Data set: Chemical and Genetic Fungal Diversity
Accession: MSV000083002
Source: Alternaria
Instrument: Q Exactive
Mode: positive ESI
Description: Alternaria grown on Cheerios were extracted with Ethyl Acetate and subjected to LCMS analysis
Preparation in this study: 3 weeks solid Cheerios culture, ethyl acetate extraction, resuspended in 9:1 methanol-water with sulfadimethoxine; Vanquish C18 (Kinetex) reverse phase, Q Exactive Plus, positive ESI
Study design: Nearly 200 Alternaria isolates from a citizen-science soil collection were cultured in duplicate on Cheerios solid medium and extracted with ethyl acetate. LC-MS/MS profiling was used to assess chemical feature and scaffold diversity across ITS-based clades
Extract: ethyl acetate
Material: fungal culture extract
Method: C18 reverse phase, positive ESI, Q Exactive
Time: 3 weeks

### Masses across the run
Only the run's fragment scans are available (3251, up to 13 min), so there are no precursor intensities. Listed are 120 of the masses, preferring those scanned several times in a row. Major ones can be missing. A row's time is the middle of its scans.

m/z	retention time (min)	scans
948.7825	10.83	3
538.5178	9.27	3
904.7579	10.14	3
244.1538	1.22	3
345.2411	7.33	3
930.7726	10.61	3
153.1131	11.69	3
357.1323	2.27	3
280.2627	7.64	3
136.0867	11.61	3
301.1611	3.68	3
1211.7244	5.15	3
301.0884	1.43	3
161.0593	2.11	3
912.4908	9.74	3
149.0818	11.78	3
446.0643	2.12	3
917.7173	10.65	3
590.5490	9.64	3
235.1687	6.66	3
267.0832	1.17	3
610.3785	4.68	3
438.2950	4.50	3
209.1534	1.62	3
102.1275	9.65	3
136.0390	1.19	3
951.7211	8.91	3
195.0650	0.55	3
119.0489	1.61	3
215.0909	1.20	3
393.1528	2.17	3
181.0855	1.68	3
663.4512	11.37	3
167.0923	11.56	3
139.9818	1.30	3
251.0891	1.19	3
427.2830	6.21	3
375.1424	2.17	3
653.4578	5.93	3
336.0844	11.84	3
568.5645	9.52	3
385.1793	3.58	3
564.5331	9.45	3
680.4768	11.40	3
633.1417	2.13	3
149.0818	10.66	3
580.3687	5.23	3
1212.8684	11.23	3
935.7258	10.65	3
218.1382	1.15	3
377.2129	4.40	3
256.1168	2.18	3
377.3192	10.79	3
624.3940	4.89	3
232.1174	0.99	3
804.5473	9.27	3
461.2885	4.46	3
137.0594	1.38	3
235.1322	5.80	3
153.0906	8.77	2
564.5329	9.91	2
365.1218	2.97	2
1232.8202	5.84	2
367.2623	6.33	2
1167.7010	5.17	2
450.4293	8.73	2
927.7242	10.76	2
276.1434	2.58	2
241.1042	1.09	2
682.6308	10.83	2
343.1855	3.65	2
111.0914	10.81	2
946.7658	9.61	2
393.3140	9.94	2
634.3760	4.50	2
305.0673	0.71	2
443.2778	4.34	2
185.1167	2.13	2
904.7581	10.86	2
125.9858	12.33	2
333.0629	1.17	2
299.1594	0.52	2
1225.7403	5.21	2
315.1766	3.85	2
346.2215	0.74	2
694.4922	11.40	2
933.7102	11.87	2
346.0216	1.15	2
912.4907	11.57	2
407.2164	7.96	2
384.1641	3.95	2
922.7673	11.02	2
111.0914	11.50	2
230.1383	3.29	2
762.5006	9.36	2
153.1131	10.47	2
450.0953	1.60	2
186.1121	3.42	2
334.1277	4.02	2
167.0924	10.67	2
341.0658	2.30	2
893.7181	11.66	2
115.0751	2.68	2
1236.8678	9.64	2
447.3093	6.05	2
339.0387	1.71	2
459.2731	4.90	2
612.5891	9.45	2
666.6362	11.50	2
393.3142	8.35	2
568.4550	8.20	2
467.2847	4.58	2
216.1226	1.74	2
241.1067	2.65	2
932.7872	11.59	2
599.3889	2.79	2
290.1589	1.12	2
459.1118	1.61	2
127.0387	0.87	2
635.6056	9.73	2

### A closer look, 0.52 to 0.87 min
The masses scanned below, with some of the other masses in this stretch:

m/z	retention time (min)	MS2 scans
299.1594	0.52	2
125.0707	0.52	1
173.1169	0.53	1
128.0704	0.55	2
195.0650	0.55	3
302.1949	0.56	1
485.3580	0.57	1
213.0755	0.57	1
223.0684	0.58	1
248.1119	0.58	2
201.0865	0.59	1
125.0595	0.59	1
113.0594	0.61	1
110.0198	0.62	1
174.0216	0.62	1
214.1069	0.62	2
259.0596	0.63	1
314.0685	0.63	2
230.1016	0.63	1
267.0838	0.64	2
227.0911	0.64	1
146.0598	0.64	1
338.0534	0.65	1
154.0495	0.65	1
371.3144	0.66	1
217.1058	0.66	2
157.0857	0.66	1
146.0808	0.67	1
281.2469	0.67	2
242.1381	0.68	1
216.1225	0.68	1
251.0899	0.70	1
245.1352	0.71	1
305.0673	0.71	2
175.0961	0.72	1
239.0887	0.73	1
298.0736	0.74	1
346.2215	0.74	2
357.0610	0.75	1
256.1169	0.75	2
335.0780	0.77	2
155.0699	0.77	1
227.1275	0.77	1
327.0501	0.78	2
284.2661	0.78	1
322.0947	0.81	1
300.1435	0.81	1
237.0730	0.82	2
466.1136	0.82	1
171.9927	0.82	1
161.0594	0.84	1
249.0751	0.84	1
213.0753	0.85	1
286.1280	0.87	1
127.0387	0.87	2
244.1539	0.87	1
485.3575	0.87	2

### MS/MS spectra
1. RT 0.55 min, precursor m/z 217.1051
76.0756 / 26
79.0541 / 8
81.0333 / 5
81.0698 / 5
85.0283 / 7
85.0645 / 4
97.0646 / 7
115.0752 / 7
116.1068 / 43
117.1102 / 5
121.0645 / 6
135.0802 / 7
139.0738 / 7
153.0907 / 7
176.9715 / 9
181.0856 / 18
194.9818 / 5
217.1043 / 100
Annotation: Likely inorganic or metal-containing ion. A better scan would help confirm this.

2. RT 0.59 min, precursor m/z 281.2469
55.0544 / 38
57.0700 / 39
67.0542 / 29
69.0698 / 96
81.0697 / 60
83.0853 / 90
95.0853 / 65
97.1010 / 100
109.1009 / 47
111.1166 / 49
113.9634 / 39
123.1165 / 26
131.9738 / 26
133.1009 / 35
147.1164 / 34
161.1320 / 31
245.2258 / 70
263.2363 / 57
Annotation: The ion is C18H33O2+.
Peak formulas, by exact mass:
  263.2363 C18H31O+ (loss of H2O)
  245.2258 C18H29+ (loss of 2 H2O)
  147.1164 C11H15+
  133.1009 C10H13+
  123.1165 C9H15+
  111.1166 C8H15+
  109.1009 C8H13+
  97.1010 C7H13+
  95.0853 C7H11+
  83.0853 C6H11+
  81.0697 C6H9+
  69.0698 C5H9+
  67.0542 C5H7+
  57.0700 C4H9+
  55.0544 C4H7+

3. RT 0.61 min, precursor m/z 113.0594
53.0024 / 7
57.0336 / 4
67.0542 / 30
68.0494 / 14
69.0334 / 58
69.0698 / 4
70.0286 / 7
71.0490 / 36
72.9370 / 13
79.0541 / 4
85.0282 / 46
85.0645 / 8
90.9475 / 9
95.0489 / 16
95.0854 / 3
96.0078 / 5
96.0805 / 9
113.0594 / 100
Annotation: The ion is C6H9O2+.
Peak formulas, by exact mass:
  113.0594 C6H9O2+ (precursor)
  95.0489 C6H7O+ (loss of H2O)
  85.0645 C5H9O+ (loss of CO)
  85.0282 C4H5O2+ (loss of C2H4)
  71.0490 C4H7O+ (loss of C2H2O)
  69.0698 C5H9+ (loss of CO2)
  69.0334 C4H5O+ (loss of C2H4O)
  67.0542 C5H7+ (loss of CH2O2)
  57.0336 C3H5O+ (loss of C3H4O)
  53.0024 C3HO+ (loss of C3H8O)
Candidates for C6H10O3 [M+H-H2O]+, with the chance of each:
  (Hydroxyethyl)methacrylate, C=C(C)C(=O)OCCO (0.14)
  other (0.86)

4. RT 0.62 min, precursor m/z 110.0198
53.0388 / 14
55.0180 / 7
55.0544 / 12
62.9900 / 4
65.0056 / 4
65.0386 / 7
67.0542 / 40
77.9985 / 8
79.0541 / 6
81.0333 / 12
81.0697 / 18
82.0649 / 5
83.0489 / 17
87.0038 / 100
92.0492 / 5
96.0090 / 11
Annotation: By mass alone: 65.0386 C5H5+, 55.0180 C3H3O+. No confident formula. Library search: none.

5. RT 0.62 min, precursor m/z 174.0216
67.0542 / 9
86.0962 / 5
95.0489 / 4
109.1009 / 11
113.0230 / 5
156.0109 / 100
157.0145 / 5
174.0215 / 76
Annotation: Best ion formula, uncertain: C6H8NO3S+.
Peak formulas, by exact mass:
  174.0215 C6H8NO3S+ (precursor)
  156.0109 C6H6NO2S+ (loss of H2O)
  113.0230 C5H5O3+ (loss of CH3NS)
  95.0489 C6H7O+ (loss of HNO2S)
  67.0542 C5H7+
Candidates for C6H7NO3S [M+H]+, with the chance of each:
  2-(1-hydroxyethyl)-1,3-thiazole-4-carboxylic acid, CC(O)c1nc(C(=O)O)cs1 (0.14)
  other (0.86)

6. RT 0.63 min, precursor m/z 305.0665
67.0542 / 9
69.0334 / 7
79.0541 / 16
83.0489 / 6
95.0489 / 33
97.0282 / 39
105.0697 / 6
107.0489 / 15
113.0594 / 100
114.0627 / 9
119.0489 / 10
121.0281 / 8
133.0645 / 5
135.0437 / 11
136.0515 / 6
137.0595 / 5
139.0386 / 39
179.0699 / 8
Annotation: By mass alone: 139.0386 C7H7O3+, 137.0595 C8H9O2+, 113.0594 C6H9O2+, 107.0489 C7H7O+, 105.0697 C8H9+, 97.0282 C5H5O2+, 95.0489 C6H7O+, 83.0489 C5H7O+, 79.0541 C6H7+, 69.0334 C4H5O+, 67.0542 C5H7+. Formula candidates: C16H9N4O3+, score 0.15. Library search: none.

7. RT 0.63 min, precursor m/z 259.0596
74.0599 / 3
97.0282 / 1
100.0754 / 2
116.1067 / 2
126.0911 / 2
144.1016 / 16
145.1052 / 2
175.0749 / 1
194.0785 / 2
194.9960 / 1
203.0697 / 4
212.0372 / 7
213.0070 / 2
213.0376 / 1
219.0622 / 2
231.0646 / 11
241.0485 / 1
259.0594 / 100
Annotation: The ion is C14H11O5+. A better scan would help confirm this.

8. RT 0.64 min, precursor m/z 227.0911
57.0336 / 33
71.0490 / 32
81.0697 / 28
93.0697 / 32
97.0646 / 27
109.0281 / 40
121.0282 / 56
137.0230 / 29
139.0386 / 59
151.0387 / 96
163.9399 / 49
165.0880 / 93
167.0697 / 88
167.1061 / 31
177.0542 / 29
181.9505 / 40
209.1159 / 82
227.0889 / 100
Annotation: Mass differences fit C2H4O2 to 167.0697. By mass alone: 139.0386 C7H7O3+, 109.0281 C6H5O2+, 97.0646 C6H9O+, 93.0697 C7H9+, 81.0697 C6H9+, 71.0490 C4H7O+, 57.0336 C3H5O+. No confident formula. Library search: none.

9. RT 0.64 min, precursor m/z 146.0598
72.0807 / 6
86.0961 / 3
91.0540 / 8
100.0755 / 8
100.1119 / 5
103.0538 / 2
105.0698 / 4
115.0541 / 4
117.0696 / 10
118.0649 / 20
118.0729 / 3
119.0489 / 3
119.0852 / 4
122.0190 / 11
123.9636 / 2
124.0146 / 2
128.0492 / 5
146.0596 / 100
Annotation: The ion is C9H8NO+.

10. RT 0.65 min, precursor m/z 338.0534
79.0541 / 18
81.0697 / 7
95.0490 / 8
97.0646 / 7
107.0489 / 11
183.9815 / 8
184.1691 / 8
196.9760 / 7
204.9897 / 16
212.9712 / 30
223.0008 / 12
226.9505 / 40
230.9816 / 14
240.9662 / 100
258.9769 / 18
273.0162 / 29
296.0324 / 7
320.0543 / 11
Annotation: Likely iron adduct ion: FeC13H18N2O5+.

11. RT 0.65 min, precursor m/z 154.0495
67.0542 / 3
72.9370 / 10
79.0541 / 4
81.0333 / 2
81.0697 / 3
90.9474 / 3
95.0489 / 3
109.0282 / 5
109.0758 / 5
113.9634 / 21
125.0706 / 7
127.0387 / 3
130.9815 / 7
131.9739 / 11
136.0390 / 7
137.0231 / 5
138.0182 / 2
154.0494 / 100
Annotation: The ion is C7H8NO3+. A better scan would help confirm this.

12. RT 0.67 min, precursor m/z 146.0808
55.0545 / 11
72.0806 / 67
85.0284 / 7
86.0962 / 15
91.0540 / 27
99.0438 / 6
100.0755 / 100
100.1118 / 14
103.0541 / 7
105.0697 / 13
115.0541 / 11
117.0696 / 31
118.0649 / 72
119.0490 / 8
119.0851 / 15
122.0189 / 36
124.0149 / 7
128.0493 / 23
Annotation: Likely formula C6H11NO3 ([M+H]+, ion C6H12NO3+).

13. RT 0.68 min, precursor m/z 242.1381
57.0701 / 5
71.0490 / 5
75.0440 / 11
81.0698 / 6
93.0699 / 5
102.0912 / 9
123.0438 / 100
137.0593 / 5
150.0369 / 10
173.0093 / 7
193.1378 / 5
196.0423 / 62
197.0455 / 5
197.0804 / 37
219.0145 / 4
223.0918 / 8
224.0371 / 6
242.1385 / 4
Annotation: Likely formula C12H16O4 ([M+NH4]+, ion C12H20NO4+).
Peak formulas, by exact mass:
  242.1385 C12H20NO4+ (precursor)
  197.0804 C10H13O4+ (loss of C2H7N)
  137.0593 C8H9O2+
  123.0438 C7H7O2+
  93.0699 C7H9+
  81.0698 C6H9+
  75.0440 C3H7O2+
  71.0490 C4H7O+
  57.0701 C4H9+

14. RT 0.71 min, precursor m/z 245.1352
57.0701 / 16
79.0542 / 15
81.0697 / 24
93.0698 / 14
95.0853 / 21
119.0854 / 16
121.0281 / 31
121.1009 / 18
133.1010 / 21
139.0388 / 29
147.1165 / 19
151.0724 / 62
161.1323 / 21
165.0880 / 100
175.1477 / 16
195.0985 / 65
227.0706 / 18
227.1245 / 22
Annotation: Best ion formula, uncertain: C8H17N6O3+. A better scan would help confirm this.
Peak formulas, by exact mass:
  227.1245 C8H15N6O2+ (loss of H2O)
  195.0985 C7H11N6O+
  165.0880 C6H9N6+
  57.0701 C4H9+
Candidates for C8H16N6O3 [M+H]+, with the chance of each:
  COCNc1nc(NCO)nc(NCOC)n1 (0.25)
  COCN(COC)c1nc(N)nc(NCO)n1 (0.11)
  other (0.64)

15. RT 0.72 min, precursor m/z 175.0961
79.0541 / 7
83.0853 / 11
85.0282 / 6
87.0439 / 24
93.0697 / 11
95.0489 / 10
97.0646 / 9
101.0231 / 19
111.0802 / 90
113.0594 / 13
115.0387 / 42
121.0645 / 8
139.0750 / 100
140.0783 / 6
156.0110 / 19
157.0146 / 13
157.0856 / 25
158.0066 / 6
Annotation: Likely formula C8H14O4 ([M+H]+, ion C8H15O4+).
Peak formulas, by exact mass:
  157.0856 C8H13O3+ (loss of H2O)
  139.0750 C8H11O2+ (loss of 2 H2O)
  121.0645 C8H9O+ (loss of 3 H2O)
  115.0387 C5H7O3+ (loss of C3H8O)
  113.0594 C6H9O2+ (loss of C2H6O2)
  111.0802 C7H11O+ (loss of CH2O2 + H2O)
  101.0231 C4H5O3+ (loss of C4H10O)
  97.0646 C6H9O+ (loss of C2H6O3)
  95.0489 C6H7O+
  93.0697 C7H9+
  87.0439 C4H7O2+ (loss of C4H8O2)
  85.0282 C4H5O2+ (loss of C4H10O2)
  83.0853 C6H11+ (loss of C2H4O4)
  79.0541 C6H7+

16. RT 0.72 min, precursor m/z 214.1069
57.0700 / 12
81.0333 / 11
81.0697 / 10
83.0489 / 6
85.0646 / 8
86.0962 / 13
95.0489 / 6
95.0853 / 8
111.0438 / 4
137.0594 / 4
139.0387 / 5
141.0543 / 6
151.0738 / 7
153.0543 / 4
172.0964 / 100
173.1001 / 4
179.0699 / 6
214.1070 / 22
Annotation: The ion is C10H16NO4+.
Peak formulas, by exact mass:
  214.1070 C10H16NO4+ (precursor)
  179.0699 C10H11O3+ (loss of H2O + NH3)
  172.0964 C8H14NO3+ (loss of C2H2O)
  153.0543 C8H9O3+ (loss of C2H7NO)
  141.0543 C7H9O3+ (loss of C3H7NO)
  139.0387 C7H7O3+ (loss of C3H9NO)
  137.0594 C8H9O2+ (loss of C2H7NO2)
  111.0438 C6H7O2+
  95.0853 C7H11+
  95.0489 C6H7O+
  85.0646 C5H9O+
  83.0489 C5H7O+
  81.0697 C6H9+
  81.0333 C5H5O+
  57.0700 C4H9+

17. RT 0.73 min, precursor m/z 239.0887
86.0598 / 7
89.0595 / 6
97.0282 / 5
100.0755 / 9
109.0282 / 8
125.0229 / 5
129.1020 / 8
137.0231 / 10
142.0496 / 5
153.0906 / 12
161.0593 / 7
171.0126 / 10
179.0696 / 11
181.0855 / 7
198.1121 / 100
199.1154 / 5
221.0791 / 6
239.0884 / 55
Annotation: The ion is C10H16NaO5+. Another ion of the same compound would help confirm this. Much of the strong signal is not assigned to this ion.

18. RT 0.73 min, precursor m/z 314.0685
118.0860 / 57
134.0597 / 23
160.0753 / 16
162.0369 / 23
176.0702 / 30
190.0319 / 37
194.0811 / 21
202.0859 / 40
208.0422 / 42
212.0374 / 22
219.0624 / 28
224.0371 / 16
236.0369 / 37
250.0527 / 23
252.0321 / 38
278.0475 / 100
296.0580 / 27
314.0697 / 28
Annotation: Likely formula C13H15NO6S ([M+H]+, ion C13H16NO6S+).
Peak formulas, by exact mass:
  314.0697 C13H16NO6S+ (precursor)
  296.0580 C13H14NO5S+ (loss of H2O)
  278.0475 C13H12NO4S+ (loss of 2 H2O)
  252.0321 C11H10NO4S+ (loss of C2H6O2)
  250.0527 C12H12NO3S+ (loss of CH2O2 + H2O)
  236.0369 C11H10NO3S+ (loss of C2H6O3)
  224.0371 C10H10NO3S+ (loss of C3H6O3)
  212.0374 C9H10NO3S+
  208.0422 C10H10NO2S+
  202.0859 C12H12NO2+
  194.0811 C10H12NO3+
  190.0319 C10H8NOS+
  176.0702 C10H10NO2+
  162.0369 C9H8NS+
  160.0753 C10H10NO+
  134.0597 C8H8NO+
  118.0860 C5H12NO2+

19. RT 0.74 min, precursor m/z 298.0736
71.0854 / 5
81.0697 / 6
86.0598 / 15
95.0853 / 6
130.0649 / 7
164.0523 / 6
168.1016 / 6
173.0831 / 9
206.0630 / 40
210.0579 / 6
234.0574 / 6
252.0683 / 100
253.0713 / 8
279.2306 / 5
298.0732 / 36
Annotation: Likely formula C13H15NO5S ([M+H]+, ion C13H16NO5S+).
Peak formulas, by exact mass:
  298.0732 C13H16NO5S+ (precursor)
  252.0683 C12H14NO3S+ (loss of CH2O2)
  234.0574 C12H12NO2S+ (loss of CH2O2 + H2O)
  210.0579 C10H12NO2S+ (loss of C3H4O3)
  206.0630 C11H12NOS+ (loss of C2H4O4)
  168.1016 C9H14NO2+
  164.0523 C9H10NS+
  130.0649 C9H8N+
  95.0853 C7H11+
  86.0598 C4H8NO+
  81.0697 C6H9+
  71.0854 C5H11+

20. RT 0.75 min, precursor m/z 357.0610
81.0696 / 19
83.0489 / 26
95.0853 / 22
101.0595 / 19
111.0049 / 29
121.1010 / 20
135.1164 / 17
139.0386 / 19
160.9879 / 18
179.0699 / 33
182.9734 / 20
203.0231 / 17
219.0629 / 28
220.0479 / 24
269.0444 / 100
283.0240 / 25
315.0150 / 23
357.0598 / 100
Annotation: Mass differences fit C3H6 to 315.0150. By mass alone: 139.0386 C7H7O3+, 135.1164 C10H15+, 121.1010 C9H13+, 101.0595 C5H9O2+, 95.0853 C7H11+, 83.0489 C5H7O+, 81.0696 C6H9+. No confident formula. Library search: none.

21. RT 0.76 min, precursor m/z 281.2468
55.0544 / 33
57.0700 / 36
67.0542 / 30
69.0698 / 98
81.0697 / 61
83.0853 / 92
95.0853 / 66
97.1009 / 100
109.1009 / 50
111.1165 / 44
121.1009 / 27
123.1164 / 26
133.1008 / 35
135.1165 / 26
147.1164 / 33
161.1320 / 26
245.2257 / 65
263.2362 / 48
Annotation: The ion is C18H33O2+. Likely class: Fatty Acyls.
Peak formulas, by exact mass:
  263.2362 C18H31O+ (loss of H2O)
  245.2257 C18H29+ (loss of 2 H2O)
  147.1164 C11H15+
  135.1165 C10H15+
  133.1008 C10H13+
  123.1164 C9H15+
  121.1009 C9H13+
  111.1165 C8H15+
  109.1009 C8H13+
  97.1009 C7H13+
  95.0853 C7H11+
  83.0853 C6H11+
  81.0697 C6H9+
  69.0698 C5H9+
  67.0542 C5H7+
  57.0700 C4H9+
  55.0544 C4H7+

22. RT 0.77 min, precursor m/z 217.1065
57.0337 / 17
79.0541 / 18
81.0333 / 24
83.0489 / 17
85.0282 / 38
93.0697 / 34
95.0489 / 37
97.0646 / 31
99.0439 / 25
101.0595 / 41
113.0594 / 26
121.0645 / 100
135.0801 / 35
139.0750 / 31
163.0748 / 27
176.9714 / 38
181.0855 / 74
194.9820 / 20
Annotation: The ion is C10H17O5+.
Peak formulas, by exact mass:
  181.0855 C10H13O3+ (loss of 2 H2O)
  163.0748 C10H11O2+ (loss of 3 H2O)
  139.0750 C8H11O2+ (loss of C2H6O3)
  135.0801 C9H11O+
  121.0645 C8H9O+
  113.0594 C6H9O2+
  101.0595 C5H9O2+
  99.0439 C5H7O2+
  97.0646 C6H9O+
  95.0489 C6H7O+
  93.0697 C7H9+
  85.0282 C4H5O2+
  83.0489 C5H7O+
  81.0333 C5H5O+
  79.0541 C6H7+
  57.0337 C3H5O+

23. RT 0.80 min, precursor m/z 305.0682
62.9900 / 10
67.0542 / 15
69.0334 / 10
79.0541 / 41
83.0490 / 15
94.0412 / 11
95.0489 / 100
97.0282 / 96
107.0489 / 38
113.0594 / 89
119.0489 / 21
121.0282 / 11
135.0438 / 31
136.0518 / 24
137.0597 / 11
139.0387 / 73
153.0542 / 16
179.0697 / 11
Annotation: Likely formula C12H16O7S ([M+H]+, ion C12H17O7S+). Another ion of the same compound would help confirm this.
Peak formulas, by exact mass:
  179.0697 C10H11O3+
  153.0542 C8H9O3+
  139.0387 C7H7O3+
  137.0597 C8H9O2+
  136.0518 C8H8O2+•
  135.0438 C8H7O2+
  121.0282 C7H5O2+
  119.0489 C8H7O+
  113.0594 C6H9O2+
  107.0489 C7H7O+
  97.0282 C5H5O2+
  95.0489 C6H7O+
  94.0412 C6H6O+•
  83.0490 C5H7O+
  79.0541 C6H7+
  69.0334 C4H5O+
  67.0542 C5H7+
  62.9900 CH3OS+

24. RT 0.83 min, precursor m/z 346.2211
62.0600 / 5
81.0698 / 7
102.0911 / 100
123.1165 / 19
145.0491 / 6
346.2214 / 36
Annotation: Likely formula C17H31NO6 ([M+H]+, ion C17H32NO6+).
Peak formulas, by exact mass:
  346.2214 C17H32NO6+ (precursor)
  145.0491 C6H9O4+
  123.1165 C9H15+
  102.0911 C5H12NO+
  81.0698 C6H9+
  62.0600 C2H8NO+
Candidates for C17H31NO6 [M+H]+, with the chance of each:
  CC1(C)CC(OC(=O)CCC(=O)OCCO)CC(C)(C)N1CCO (in silico) (0.16)
  CC1(C)CC(OCCOC(=O)CCC(=O)O)CC(C)(C)N1CCO (in silico) (0.05)
  other (0.79)

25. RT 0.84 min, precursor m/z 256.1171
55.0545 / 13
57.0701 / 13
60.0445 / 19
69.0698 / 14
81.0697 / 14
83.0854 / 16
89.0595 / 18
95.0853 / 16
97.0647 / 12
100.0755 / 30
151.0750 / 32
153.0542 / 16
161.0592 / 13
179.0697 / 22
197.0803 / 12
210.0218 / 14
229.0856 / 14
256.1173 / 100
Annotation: The ion is C12H18NO5+.
Peak formulas, by exact mass:
  256.1173 C12H18NO5+ (precursor)
  197.0803 C10H13O4+ (loss of C2H5NO)
  179.0697 C10H11O3+ (loss of C2H7NO2)
  161.0592 C10H9O2+
  153.0542 C8H9O3+
  151.0750 C9H11O2+
  100.0755 C5H10NO+
  97.0647 C6H9O+
  95.0853 C7H11+
  89.0595 C4H9O2+
  83.0854 C6H11+
  81.0697 C6H9+
  69.0698 C5H9+
  60.0445 C2H6NO+
  57.0701 C4H9+
  55.0545 C4H7+
Candidates for C12H17NO5 [M+H]+, with the chance of each:
  Rubrobramide, CC(C)CC12NC(=O)C3(O)C(=O)CC(C)(OC13)O2 (0.09)
  CCC(C)C12NC(=O)C3(O)C(=O)CC(C)(OC31)O2 (0.03)
  other (0.88)

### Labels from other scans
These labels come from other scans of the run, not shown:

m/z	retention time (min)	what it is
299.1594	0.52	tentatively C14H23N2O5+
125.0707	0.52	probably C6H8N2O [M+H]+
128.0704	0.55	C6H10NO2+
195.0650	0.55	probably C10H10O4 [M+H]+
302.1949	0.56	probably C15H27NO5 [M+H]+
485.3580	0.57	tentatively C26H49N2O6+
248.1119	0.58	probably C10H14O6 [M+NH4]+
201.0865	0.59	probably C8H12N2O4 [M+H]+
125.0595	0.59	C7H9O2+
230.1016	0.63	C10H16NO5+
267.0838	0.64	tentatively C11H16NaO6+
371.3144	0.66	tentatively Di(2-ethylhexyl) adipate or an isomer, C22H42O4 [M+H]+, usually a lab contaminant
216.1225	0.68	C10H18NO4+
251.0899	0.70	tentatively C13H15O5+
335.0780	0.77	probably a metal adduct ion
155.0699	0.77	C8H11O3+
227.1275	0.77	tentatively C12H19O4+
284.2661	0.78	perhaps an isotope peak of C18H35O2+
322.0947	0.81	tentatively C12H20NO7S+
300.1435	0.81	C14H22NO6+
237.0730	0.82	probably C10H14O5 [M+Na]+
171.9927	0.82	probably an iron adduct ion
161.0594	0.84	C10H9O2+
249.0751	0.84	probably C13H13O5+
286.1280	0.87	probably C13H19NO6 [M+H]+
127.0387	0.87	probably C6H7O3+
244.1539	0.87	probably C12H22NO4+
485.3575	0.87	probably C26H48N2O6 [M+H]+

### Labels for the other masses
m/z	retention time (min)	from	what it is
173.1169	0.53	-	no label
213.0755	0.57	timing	probably [M+H-H2O]+ of the molecule that gives 248.1119 (C10H14O6)
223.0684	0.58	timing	probably [M+Na]+ of the molecule that gives 201.0865 (C8H12N2O4)
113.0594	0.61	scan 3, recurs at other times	C6H9O2+ (perhaps background, or a peak's tail)
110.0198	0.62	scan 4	no label
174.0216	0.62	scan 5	tentatively C6H8NO3S+
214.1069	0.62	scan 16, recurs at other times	C10H16NO4+ (perhaps background, or a peak's tail)
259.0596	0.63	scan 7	probably C14H11O5+
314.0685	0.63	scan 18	probably C13H15NO6S [M+H]+
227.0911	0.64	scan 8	no label
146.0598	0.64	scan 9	probably C9H8NO+
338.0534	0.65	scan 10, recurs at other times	probably an iron adduct ion (perhaps background, or a peak's tail)
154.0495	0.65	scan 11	probably C7H8NO3+
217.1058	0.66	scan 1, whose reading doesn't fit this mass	no label
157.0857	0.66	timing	probably [M+H-H2O]+ of the molecule that gives 175.0961 (C8H14O4)
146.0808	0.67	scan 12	probably C6H11NO3 [M+H]+
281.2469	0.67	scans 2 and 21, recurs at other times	C18H33O2+ (perhaps background, or a peak's tail)
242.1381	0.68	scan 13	probably C12H16O4 [M+NH4]+
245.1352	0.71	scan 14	tentatively C8H17N6O3+
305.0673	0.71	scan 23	probably C12H16O7S [M+H]+
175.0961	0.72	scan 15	probably C8H14O4 [M+H]+
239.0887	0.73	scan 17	probably C10H16NaO5+ (the spectrum may be mixed)
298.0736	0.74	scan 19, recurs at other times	probably C13H15NO5S [M+H]+ (perhaps background, or a peak's tail)
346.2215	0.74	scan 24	probably C17H31NO6 [M+H]+
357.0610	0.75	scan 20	no label
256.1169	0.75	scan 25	C12H18NO5+
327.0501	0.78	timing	probably [M+Na]+ of the molecule that gives 305.0673 (C12H16O7S)
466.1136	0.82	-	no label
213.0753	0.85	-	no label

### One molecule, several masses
- At 0.58 min, 2 masses probably come from one molecule, C10H14O6: 248.1119 [M+NH4]+ and 213.0755 [M+H-H2O]+.
- At 0.59 min, 2 masses probably come from one molecule, C8H12N2O4: 201.0865 [M+H]+ and 223.0684 [M+Na]+.
- At 0.71 min, 2 masses probably come from one molecule, C12H16O7S: 305.0673 [M+H]+ and 327.0501 [M+Na]+.
- At 0.72 min, 2 masses probably come from one molecule, C8H14O4: 175.0961 [M+H]+ and 157.0857 [M+H-H2O]+.